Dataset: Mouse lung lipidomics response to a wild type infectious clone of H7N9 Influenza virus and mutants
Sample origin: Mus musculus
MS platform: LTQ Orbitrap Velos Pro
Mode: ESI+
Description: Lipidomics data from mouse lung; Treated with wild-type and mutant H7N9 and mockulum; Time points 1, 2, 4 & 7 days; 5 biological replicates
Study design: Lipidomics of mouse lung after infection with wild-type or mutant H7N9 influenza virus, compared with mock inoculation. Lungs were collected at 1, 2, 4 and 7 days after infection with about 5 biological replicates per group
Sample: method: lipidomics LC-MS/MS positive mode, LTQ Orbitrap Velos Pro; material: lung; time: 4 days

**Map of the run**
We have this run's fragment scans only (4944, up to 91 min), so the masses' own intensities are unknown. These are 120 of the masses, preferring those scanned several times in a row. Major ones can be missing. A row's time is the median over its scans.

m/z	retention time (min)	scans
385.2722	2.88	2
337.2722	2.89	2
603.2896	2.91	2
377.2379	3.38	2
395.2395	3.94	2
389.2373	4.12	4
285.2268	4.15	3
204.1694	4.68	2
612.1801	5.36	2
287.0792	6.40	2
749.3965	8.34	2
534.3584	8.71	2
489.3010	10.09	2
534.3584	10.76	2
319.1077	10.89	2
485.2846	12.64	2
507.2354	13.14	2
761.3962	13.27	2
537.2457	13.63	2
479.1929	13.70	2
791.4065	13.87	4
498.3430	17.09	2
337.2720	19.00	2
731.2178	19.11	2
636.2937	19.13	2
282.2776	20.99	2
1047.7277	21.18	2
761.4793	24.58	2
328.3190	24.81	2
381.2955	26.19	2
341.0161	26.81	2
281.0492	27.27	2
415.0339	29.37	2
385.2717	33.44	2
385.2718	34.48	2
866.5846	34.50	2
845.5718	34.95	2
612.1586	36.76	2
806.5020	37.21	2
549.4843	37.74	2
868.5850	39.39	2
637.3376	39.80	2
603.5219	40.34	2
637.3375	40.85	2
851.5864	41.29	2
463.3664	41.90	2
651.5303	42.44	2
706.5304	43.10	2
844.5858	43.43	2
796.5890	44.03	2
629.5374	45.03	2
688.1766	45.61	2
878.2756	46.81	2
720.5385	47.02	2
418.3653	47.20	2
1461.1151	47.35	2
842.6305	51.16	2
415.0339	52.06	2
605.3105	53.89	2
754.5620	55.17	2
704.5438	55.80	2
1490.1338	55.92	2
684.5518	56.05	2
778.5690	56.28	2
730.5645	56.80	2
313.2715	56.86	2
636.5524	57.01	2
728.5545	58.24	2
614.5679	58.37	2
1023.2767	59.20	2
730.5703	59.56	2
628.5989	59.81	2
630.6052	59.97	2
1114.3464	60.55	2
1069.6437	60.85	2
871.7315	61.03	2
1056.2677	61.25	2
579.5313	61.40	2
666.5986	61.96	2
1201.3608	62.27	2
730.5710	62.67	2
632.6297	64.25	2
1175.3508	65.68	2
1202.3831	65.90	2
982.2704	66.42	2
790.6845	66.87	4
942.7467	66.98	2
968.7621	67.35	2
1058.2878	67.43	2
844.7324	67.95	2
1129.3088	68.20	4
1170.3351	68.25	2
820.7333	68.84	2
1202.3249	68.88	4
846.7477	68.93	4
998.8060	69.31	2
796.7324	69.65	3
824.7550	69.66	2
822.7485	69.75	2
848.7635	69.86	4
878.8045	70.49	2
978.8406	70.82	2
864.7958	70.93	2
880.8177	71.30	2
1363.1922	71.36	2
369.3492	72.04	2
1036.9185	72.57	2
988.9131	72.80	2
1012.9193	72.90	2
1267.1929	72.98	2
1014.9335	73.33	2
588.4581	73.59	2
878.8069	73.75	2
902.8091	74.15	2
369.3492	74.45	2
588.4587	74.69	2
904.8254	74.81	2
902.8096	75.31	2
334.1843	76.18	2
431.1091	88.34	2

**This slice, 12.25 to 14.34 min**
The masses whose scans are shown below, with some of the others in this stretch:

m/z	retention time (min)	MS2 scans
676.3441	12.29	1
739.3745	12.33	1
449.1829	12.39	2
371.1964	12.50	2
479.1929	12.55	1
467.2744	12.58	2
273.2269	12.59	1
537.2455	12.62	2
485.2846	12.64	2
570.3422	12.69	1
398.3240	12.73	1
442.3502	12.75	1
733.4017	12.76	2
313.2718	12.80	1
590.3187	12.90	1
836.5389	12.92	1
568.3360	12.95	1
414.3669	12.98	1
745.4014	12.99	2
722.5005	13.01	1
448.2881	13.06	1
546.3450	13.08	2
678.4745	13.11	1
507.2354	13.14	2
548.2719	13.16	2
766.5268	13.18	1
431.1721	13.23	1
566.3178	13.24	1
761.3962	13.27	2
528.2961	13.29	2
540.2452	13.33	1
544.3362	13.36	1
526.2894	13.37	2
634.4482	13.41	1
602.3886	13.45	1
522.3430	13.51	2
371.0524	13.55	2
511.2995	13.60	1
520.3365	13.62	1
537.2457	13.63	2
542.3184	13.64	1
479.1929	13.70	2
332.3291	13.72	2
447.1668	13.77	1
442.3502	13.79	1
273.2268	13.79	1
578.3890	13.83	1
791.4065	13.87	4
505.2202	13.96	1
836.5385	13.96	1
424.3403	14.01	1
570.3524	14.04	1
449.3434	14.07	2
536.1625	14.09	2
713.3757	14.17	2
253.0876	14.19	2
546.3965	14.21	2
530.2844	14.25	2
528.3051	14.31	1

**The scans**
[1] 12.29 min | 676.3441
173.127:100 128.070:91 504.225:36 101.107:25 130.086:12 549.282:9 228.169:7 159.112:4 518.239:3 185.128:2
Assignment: Small ions: 173.127 C8H17N2O2+, 130.086 C6H12NO2+, 128.070 C6H10NO2+, 101.107 C5H13N2+.

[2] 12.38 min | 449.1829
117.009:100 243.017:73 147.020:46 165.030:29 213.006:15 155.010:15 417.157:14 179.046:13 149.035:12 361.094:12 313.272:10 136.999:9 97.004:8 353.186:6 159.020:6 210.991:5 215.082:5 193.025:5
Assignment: Ion formula probably C20H35O7P2+. Estimated probability 0.58.
Peaks:
  417.157 = C19H31O6P2+ (CH4O lost)
  361.094 = C15H23O6P2+ (C5H12O lost)
  353.186 = C19H30O4P+ (CH5O3P lost)
  243.017 = C6H13O6P2+
  215.082 = C10H16O3P+
  213.006 = C5H11O5P2+
  210.991 = C5H9O5P2+
  179.046 = C6H12O4P+
  165.030 = C5H10O4P+
  159.020 = C6H8O3P+
  149.035 = C5H10O3P+
  147.020 = C5H8O3P+
  136.999 = C3H6O4P+
  97.004 = CH6O3P+

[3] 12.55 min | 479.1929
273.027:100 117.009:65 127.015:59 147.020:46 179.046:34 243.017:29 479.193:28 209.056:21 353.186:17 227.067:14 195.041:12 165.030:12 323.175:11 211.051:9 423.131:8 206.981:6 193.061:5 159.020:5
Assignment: Likely formula C21H36O8P2 ([M+H]+, ion C21H37O8P2+). Estimated probability 0.81.
Peaks:
  479.193 = C21H37O8P2+ precursor
  423.131 = C17H29O8P2+ (C4H8 lost)
  353.186 = C19H30O4P+ (C2H7O4P lost)
  323.175 = C18H28O3P+ (C3H9O5P lost)
  273.027 = C7H15O7P2+
  243.017 = C6H13O6P2+
  211.051 = C10H12O3P+
  209.056 = C7H14O5P+
  206.981 = C2H9O7P2+
  195.041 = C6H12O5P+
  193.061 = C7H14O4P+
  179.046 = C6H12O4P+
  165.030 = C5H10O4P+
  159.020 = C6H8O3P+
  147.020 = C5H8O3P+
  127.015 = C2H8O4P+
Candidates for C21H36O8P2 [M+H]+, with the chance of each:
  COP(=O)(OC)OCC1(CO)COP(Oc2ccc(C(C)(C)C)cc2C(C)(C)C)OC1 (in silico) 13%
  other 87%

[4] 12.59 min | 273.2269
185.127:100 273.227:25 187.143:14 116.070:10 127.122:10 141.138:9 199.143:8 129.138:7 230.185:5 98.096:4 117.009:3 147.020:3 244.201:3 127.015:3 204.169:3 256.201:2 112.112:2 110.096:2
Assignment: Likely formula C13H28N4O2 ([M+H]+, ion C13H29N4O2+). Estimated probability 0.70.
Peaks:
  273.227 = C13H29N4O2+ precursor
  230.185 = C11H24N3O2+ (C2H5N lost)
  199.143 = C10H19N2O2+ (C3H10N2 lost)
  187.143 = C9H19N2O2+ (C4H10N2 lost)
  185.127 = C9H17N2O2+ (C4H12N2 lost)
  141.138 = C8H17N2+ (C5H12N2O2 lost)
  129.138 = C7H17N2+ (C6H12N2O2 lost)
  127.122 = C7H15N2+ (C6H14N2O2 lost)
  116.070 = C5H10NO2+ (C8H19N3 lost)

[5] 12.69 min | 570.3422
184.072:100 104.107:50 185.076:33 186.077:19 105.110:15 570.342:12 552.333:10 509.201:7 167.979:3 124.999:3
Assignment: A weak lead: LPC 22:6, C30H50NO7P, [M+H]+. The selected precursor is its M+2 isotope peak. Estimated probability 0.55.

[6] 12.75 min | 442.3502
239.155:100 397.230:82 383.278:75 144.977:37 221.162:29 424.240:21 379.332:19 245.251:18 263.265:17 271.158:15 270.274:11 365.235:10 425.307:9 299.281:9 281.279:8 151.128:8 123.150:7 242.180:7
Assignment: Ion formula probably C25H48NO5+.

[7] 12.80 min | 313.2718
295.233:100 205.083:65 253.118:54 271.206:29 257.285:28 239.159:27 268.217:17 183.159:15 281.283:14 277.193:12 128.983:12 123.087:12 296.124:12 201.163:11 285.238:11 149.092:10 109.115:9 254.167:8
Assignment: Ion formula probably C19H37O3+. This scan alone may not settle the call. Some main peaks are unassigned, so the spectrum may be mixed.

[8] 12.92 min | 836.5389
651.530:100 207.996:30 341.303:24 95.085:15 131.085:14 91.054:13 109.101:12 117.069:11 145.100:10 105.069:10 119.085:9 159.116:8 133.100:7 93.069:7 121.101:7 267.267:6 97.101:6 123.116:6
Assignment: phosphatidylserine; PS 40:6; C46H78NO10P; [M+H]+.
Peaks:
  341.303 = C21H41O3+
  267.267 = C18H35O+
  159.116 = C12H15+
  145.100 = C11H13+
  133.100 = C10H13+
  131.085 = C10H11+
  123.116 = C9H15+
  121.101 = C9H13+
  119.085 = C9H11+
  117.069 = C9H9+
  109.101 = C8H13+
  105.069 = C8H9+
  97.101 = C7H13+
  95.085 = C7H11+
  93.069 = C7H9+
  91.054 = C7H7+

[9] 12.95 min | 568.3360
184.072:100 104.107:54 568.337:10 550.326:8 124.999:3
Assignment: lysophosphatidylcholine; LPC 22:6; C30H50NO7P; [M+H]+.
Peaks:
  568.337 = C30H51NO7P+ precursor
  550.326 = C30H49NO6P+ (H2O lost)
  184.072 = C5H15NO4P+
  104.107 = C5H14NO+

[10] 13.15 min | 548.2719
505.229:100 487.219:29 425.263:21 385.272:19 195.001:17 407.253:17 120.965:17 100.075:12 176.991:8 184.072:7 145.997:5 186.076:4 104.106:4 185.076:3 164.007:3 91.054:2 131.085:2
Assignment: Ion formula C27H44NNaO7P+; adduct and structure open. Estimated probability 0.94. Likely class: Glycerophospholipids.
Peaks:
  505.229 = C25H39NaO7P+ (C2H5N lost)
  487.219 = C25H37NaO6P+ (C2H7NO lost)
  407.253 = C25H36NaO3+ (C2H8NO4P lost)
  385.272 = C25H37O3+ (C2H7NNaO4P lost)
  195.001 = C3H9NaO6P+
  176.991 = C3H7NaO5P+
  145.997 = C2H6NNaO3P+
  100.075 = C5H10NO+

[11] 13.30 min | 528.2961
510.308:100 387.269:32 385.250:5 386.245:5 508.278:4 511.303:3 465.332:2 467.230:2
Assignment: Ion formula C27H45NO7P+; adduct and structure open. The selected precursor is its M+2 isotope peak.

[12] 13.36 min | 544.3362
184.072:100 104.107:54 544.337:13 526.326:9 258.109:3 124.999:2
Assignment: Lipid: LPC 20:4 (C28H50NO7P, [M+H]+).
Peaks:
  544.337 = C28H51NO7P+ precursor
  526.326 = C28H49NO6P+ (H2O lost)
  184.072 = C5H15NO4P+
  104.107 = C5H14NO+

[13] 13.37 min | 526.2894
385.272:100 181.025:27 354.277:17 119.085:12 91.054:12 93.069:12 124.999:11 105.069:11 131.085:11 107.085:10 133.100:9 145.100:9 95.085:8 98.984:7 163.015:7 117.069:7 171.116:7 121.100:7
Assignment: Fragments are those of a lysophosphatidylethanolamine. Mass fits LPE 22:6, C27H44NO7P, as [M+H]+. The chain is known only by its carbons and double bonds.
Peaks:
  385.272 = C25H37O3+ (C2H8NO4P lost)
  354.277 = C24H36NO+ (C3H9O6P lost)
  181.025 = C5H10O5P+
  171.116 = C13H15+
  163.015 = C5H8O4P+
  145.100 = C11H13+
  133.100 = C10H13+
  131.085 = C10H11+
  121.100 = C9H13+
  119.085 = C9H11+
  117.069 = C9H9+
  107.085 = C8H11+
  105.069 = C8H9+
  98.984 = H4O4P+
  95.085 = C7H11+
  93.069 = C7H9+
  91.054 = C7H7+

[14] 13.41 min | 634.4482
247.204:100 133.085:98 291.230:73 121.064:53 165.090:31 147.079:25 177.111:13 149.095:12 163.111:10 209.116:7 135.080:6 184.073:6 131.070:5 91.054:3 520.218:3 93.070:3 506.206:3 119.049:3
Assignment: Nonoxynol-9, CCCCCCCCCc1ccc(OCCOCCOCCOCCOCCOCCOCCOCCOCCO)cc1 or a close isomer (C33H60O10, [M+NH4]+). Estimated probability 0.94. Likely class: Phenol ethers.
Peaks:
  291.230 = C19H31O2+
  247.204 = C17H27O+
  209.116 = C12H17O3+
  177.111 = C8H17O4+
  165.090 = C10H13O2+
  163.111 = C11H15O+
  149.095 = C10H13O+
  147.079 = C10H11O+
  135.080 = C9H11O+
  133.085 = C6H13O3+
  131.070 = C6H11O3+
  121.064 = C8H9O+
Candidates for C33H60O10 [M+NH4]+, with the chance of each:
  Nonoxynol-9, CCCCCCCCCc1ccc(OCCOCCOCCOCCOCCOCCOCCOCCOCCO)cc1 25%
  CCC(C)CCC(CC)c1ccc(OCCOCCOCCOCCOCCOCCOCCOCCOCCO)cc1 7%
  CCC(C)CC(C)(CC)c1ccc(OCCOCCOCCOCCOCCOCCOCCOCCOCCO)cc1 6%
  CCCCCCC(C)(C)c1ccc(OCCOCCOCCOCCOCCOCCOCCOCCOCCO)cc1 5%
  other 57%

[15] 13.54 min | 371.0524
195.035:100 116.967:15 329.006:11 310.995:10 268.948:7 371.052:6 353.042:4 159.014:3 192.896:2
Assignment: Likely metal adduct ion. Estimated probability 0.78.

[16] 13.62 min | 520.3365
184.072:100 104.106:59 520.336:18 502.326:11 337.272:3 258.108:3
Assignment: [M+H]+ of LPC 18:2, C26H50NO7P (rule-based lipid annotation).
Peaks:
  520.336 = C26H51NO7P+ precursor
  502.326 = C26H49NO6P+ (H2O lost)
  184.072 = C5H15NO4P+
  104.106 = C5H14NO+

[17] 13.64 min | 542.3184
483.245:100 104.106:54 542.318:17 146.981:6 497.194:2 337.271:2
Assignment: Comes out with scan 16, and the two masses fit one molecule, C26H50NO7P, as [M+H]+ there and [M+Na]+ here. So this ion is probably C26H50NNaO7P+.
Peaks:
  542.318 = C26H50NNaO7P+ precursor
  483.245 = C23H41NaO7P+ (C3H9N lost)
  146.981 = C2H5NaO4P+
  104.106 = C5H14NO+

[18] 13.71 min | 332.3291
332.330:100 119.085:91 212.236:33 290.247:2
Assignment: Ion formula C23H42N+; adduct and structure open. Estimated probability 1.00. Likely class: Benzene and substituted derivatives.
Peaks:
  332.330 = C23H42N+ precursor
  212.236 = C14H30N+ (C9H12 lost)
  119.085 = C9H11+

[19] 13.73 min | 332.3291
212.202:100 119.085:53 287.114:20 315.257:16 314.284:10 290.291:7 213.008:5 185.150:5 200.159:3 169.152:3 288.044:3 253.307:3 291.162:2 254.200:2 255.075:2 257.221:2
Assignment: Ion formula C23H42N+; adduct and structure open. This scan alone may not settle the call. Some main peaks are unassigned, so the spectrum may be mixed.

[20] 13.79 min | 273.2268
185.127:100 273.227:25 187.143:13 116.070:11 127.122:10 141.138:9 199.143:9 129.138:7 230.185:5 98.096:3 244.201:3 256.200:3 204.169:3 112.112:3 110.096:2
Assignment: Likely formula C13H28N4O2 ([M+H]+, ion C13H29N4O2+). Estimated probability 0.70.
Peaks:
  273.227 = C13H29N4O2+ precursor
  230.185 = C11H24N3O2+ (C2H5N lost)
  199.143 = C10H19N2O2+ (C3H10N2 lost)
  187.143 = C9H19N2O2+ (C4H10N2 lost)
  185.127 = C9H17N2O2+ (C4H12N2 lost)
  141.138 = C8H17N2+ (C5H12N2O2 lost)
  129.138 = C7H17N2+ (C6H12N2O2 lost)
  127.122 = C7H15N2+ (C6H14N2O2 lost)
  116.070 = C5H10NO2+ (C8H19N3 lost)

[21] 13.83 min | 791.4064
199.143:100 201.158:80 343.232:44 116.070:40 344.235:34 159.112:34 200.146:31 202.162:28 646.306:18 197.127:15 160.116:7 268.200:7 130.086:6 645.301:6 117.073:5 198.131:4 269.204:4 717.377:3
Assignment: Small ions: 159.112 C7H15N2O2+, 130.086 C6H12NO2+, 116.070 C5H10NO2+.

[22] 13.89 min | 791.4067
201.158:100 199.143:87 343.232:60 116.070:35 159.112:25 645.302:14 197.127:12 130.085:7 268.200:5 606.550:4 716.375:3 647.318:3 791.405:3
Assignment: Small ions: 159.112 C7H15N2O2+, 130.085 C6H12NO2+, 116.070 C5H10NO2+.

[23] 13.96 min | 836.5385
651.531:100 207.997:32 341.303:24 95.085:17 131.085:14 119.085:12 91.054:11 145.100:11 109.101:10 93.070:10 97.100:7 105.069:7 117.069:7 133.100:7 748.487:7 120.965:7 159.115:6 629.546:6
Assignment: Fragments are those of a phosphatidylserine. Mass fits PS 40:6, C46H78NO10P, as [M+H]+.
Peaks:
  748.487 = C42H71NO8P+ (C4H8O2 lost)
  629.546 = C41H73O4+
  341.303 = C21H41O3+
  159.115 = C12H15+
  145.100 = C11H13+
  133.100 = C10H13+
  131.085 = C10H11+
  119.085 = C9H11+
  117.069 = C9H9+
  109.101 = C8H13+
  105.069 = C8H9+
  97.100 = C7H13+
  95.085 = C7H11+
  93.070 = C7H9+
  91.054 = C7H7+

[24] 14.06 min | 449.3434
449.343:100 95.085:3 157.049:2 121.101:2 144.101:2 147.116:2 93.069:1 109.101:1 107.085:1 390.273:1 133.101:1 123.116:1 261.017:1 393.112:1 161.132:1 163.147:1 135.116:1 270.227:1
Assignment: Small ions: 163.147 C12H19+, 161.132 C12H17+, 147.116 C11H15+, 144.101 C7H14NO2+, 135.116 C10H15+, 133.101 C10H13+, 123.116 C9H15+, 121.101 C9H13+, 109.101 C8H13+, 107.085 C8H11+, 95.085 C7H11+, 93.069 C7H9+.

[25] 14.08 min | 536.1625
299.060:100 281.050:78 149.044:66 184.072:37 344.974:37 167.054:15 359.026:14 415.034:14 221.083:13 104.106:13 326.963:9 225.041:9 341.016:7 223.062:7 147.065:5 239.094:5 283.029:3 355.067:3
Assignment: Small ions: 149.044 C5H9O5+, 147.065 C6H11O4+, 104.106 C5H14NO+.

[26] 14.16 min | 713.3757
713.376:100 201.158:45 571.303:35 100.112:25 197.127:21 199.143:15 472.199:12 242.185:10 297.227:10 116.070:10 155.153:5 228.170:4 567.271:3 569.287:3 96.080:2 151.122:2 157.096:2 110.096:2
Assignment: Small ions: 157.096 C7H13N2O2+, 155.153 C9H19N2+, 151.122 C9H15N2+, 116.070 C5H10NO2+, 100.112 C6H14N+, 96.080 C6H10N+.

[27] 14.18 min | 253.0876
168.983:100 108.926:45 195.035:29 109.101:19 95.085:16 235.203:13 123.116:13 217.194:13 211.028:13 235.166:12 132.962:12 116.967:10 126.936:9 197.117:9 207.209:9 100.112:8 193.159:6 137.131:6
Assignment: Small ions: 123.116 C9H15+, 109.101 C8H13+, 95.085 C7H11+.

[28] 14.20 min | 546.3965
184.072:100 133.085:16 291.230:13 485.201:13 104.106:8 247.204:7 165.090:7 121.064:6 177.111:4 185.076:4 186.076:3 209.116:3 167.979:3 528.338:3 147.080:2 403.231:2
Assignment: Small ions: 133.085 C6H13O3+, 121.064 C8H9O+, 104.106 C5H14NO+. Often a marker: 133.085 (polyethylene glycol unit); isomers are possible.

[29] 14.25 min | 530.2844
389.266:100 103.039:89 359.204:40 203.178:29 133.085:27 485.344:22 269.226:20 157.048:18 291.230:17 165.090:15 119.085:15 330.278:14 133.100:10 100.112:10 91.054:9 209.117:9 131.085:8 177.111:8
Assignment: Likely formula C26H44NO8P ([M+H]+, ion C26H45NO8P+). Estimated probability 0.93. Likely class: Glycerophospholipids.
Peaks:
  389.266 = C24H37O4+ (C2H8NO4P lost)
  330.278 = C22H36NO+
  291.230 = C19H31O2+
  269.226 = C20H29+
  209.117 = C12H17O3+
  203.178 = C15H23+
  177.111 = C8H17O4+
  165.090 = C10H13O2+
  157.048 = C7H9O4+
  133.100 = C10H13+
  133.085 = C6H13O3+
  131.085 = C10H11+
  119.085 = C9H11+
  103.039 = C4H7O3+
  100.112 = C6H14N+
  91.054 = C7H7+
Candidates for C26H44NO8P [M+H]+, with the chance of each:
  CCCCCC=CCC=CCC=CCC=CCCCC(=O)OCC(COP(=O)(O)OCCN)OC=O (in silico) 7%
  CCCCCC=CCC=CCC=CCC=CCCCC(=O)OC(COC=O)COP(=O)(O)OCCN (in silico) 6%
  other 87%

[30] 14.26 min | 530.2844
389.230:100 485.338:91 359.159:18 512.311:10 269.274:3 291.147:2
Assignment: Ion formula C26H45NO8P+; adduct and structure open. Estimated probability 0.96. Likely class: Glycerophospholipids. This scan alone may not settle the call.
Peaks:
  389.230 = C23H33O5+
  359.159 = C17H28O6P+ (C9H17NO2 lost)

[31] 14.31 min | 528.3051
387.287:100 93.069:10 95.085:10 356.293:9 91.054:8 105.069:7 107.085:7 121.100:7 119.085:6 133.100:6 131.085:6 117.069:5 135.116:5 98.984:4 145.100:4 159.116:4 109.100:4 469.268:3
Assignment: [M+H]+ of LPE 22:5, C27H46NO7P (rule-based lipid annotation).
Peaks:
  387.287 = C25H39O3+ (C2H8NO4P lost)
  356.293 = C24H38NO+ (C3H9O6P lost)
  145.100 = C11H13+
  135.116 = C10H15+
  133.100 = C10H13+
  131.085 = C10H11+
  121.100 = C9H13+
  119.085 = C9H11+
  117.069 = C9H9+
  107.085 = C8H11+
  105.069 = C8H9+
  98.984 = H4O4P+
  95.085 = C7H11+
  93.069 = C7H9+
  91.054 = C7H7+

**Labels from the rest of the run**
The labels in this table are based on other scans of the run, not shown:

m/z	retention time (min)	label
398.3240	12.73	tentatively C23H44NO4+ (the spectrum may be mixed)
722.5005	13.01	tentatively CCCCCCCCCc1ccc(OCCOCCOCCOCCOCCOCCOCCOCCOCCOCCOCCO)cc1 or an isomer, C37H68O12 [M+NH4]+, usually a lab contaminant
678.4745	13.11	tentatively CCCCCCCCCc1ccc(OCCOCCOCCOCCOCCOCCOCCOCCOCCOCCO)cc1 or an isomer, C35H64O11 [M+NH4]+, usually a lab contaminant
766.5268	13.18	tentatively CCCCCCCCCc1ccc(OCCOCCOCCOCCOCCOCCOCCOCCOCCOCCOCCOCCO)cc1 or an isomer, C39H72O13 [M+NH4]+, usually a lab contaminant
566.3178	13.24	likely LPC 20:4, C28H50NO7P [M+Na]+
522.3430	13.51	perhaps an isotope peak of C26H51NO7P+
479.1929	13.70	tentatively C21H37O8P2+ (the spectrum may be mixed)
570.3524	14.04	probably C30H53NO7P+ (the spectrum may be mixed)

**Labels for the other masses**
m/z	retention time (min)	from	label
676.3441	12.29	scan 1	unassigned
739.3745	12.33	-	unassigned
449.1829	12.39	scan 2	tentatively C20H35O7P2+
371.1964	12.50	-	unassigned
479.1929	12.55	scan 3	probably C21H36O8P2 [M+H]+
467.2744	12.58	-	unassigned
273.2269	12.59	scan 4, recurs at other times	probably C13H28N4O2 [M+H]+ (perhaps background, or a peak's tail)
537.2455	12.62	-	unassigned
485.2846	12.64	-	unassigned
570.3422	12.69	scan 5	perhaps an isotope peak of C30H51NO7P+
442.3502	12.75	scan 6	tentatively C25H48NO5+
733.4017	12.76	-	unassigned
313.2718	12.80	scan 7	tentatively C19H37O3+ (the spectrum may be mixed)
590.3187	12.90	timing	probably [M+Na]+ of the molecule that gives 568.3360 (LPC 22:6)
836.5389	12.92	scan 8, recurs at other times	PS 40:6, C46H78NO10P [M+H]+ (perhaps background, or a peak's tail)
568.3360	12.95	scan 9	LPC 22:6, C30H50NO7P [M+H]+
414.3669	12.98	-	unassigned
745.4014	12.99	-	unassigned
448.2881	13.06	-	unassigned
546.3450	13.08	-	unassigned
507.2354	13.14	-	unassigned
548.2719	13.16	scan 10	C27H44NNaO7P+
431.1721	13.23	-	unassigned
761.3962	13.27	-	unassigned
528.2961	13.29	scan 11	perhaps an isotope peak of C27H45NO7P+
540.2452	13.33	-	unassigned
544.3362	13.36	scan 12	LPC 20:4, C28H50NO7P [M+H]+
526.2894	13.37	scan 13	LPE 22:6, C27H44NO7P [M+H]+
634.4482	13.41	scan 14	Nonoxynol-9 or an isomer, C33H60O10 [M+NH4]+, usually a lab contaminant
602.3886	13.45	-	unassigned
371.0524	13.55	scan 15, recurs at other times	probably a metal adduct ion (perhaps background, or a peak's tail)
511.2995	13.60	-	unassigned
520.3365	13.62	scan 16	LPC 18:2, C26H50NO7P [M+H]+
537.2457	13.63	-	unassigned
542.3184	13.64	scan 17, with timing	probably [M+Na]+ of the molecule that gives 520.3365 (LPC 18:2)
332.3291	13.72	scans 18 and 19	C23H42N+
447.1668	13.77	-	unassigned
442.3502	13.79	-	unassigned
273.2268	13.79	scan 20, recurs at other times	probably C13H28N4O2 [M+H]+ (perhaps background, or a peak's tail)
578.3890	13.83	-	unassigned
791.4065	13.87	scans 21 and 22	unassigned
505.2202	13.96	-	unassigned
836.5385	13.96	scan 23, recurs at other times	PS 40:6, C46H78NO10P [M+H]+ (perhaps background, or a peak's tail)
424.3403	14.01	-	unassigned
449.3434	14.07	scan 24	unassigned
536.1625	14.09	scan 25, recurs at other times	unassigned (perhaps background, or a peak's tail)
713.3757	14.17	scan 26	unassigned
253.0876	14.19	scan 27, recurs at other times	unassigned (perhaps background, or a peak's tail)
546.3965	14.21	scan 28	unassigned
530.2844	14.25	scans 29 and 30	probably C26H44NO8P [M+H]+
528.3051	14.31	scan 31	LPE 22:5, C27H46NO7P [M+H]+

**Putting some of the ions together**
- At 12.95 min, 2 masses probably come from one molecule, LPC 22:6 (C30H50NO7P): 568.3360 [M+H]+ and 590.3187 [M+Na]+.
- At 13.62 min, 2 masses probably come from one molecule, LPC 18:2 (C26H50NO7P): 520.3365 [M+H]+ and 542.3184 [M+Na]+.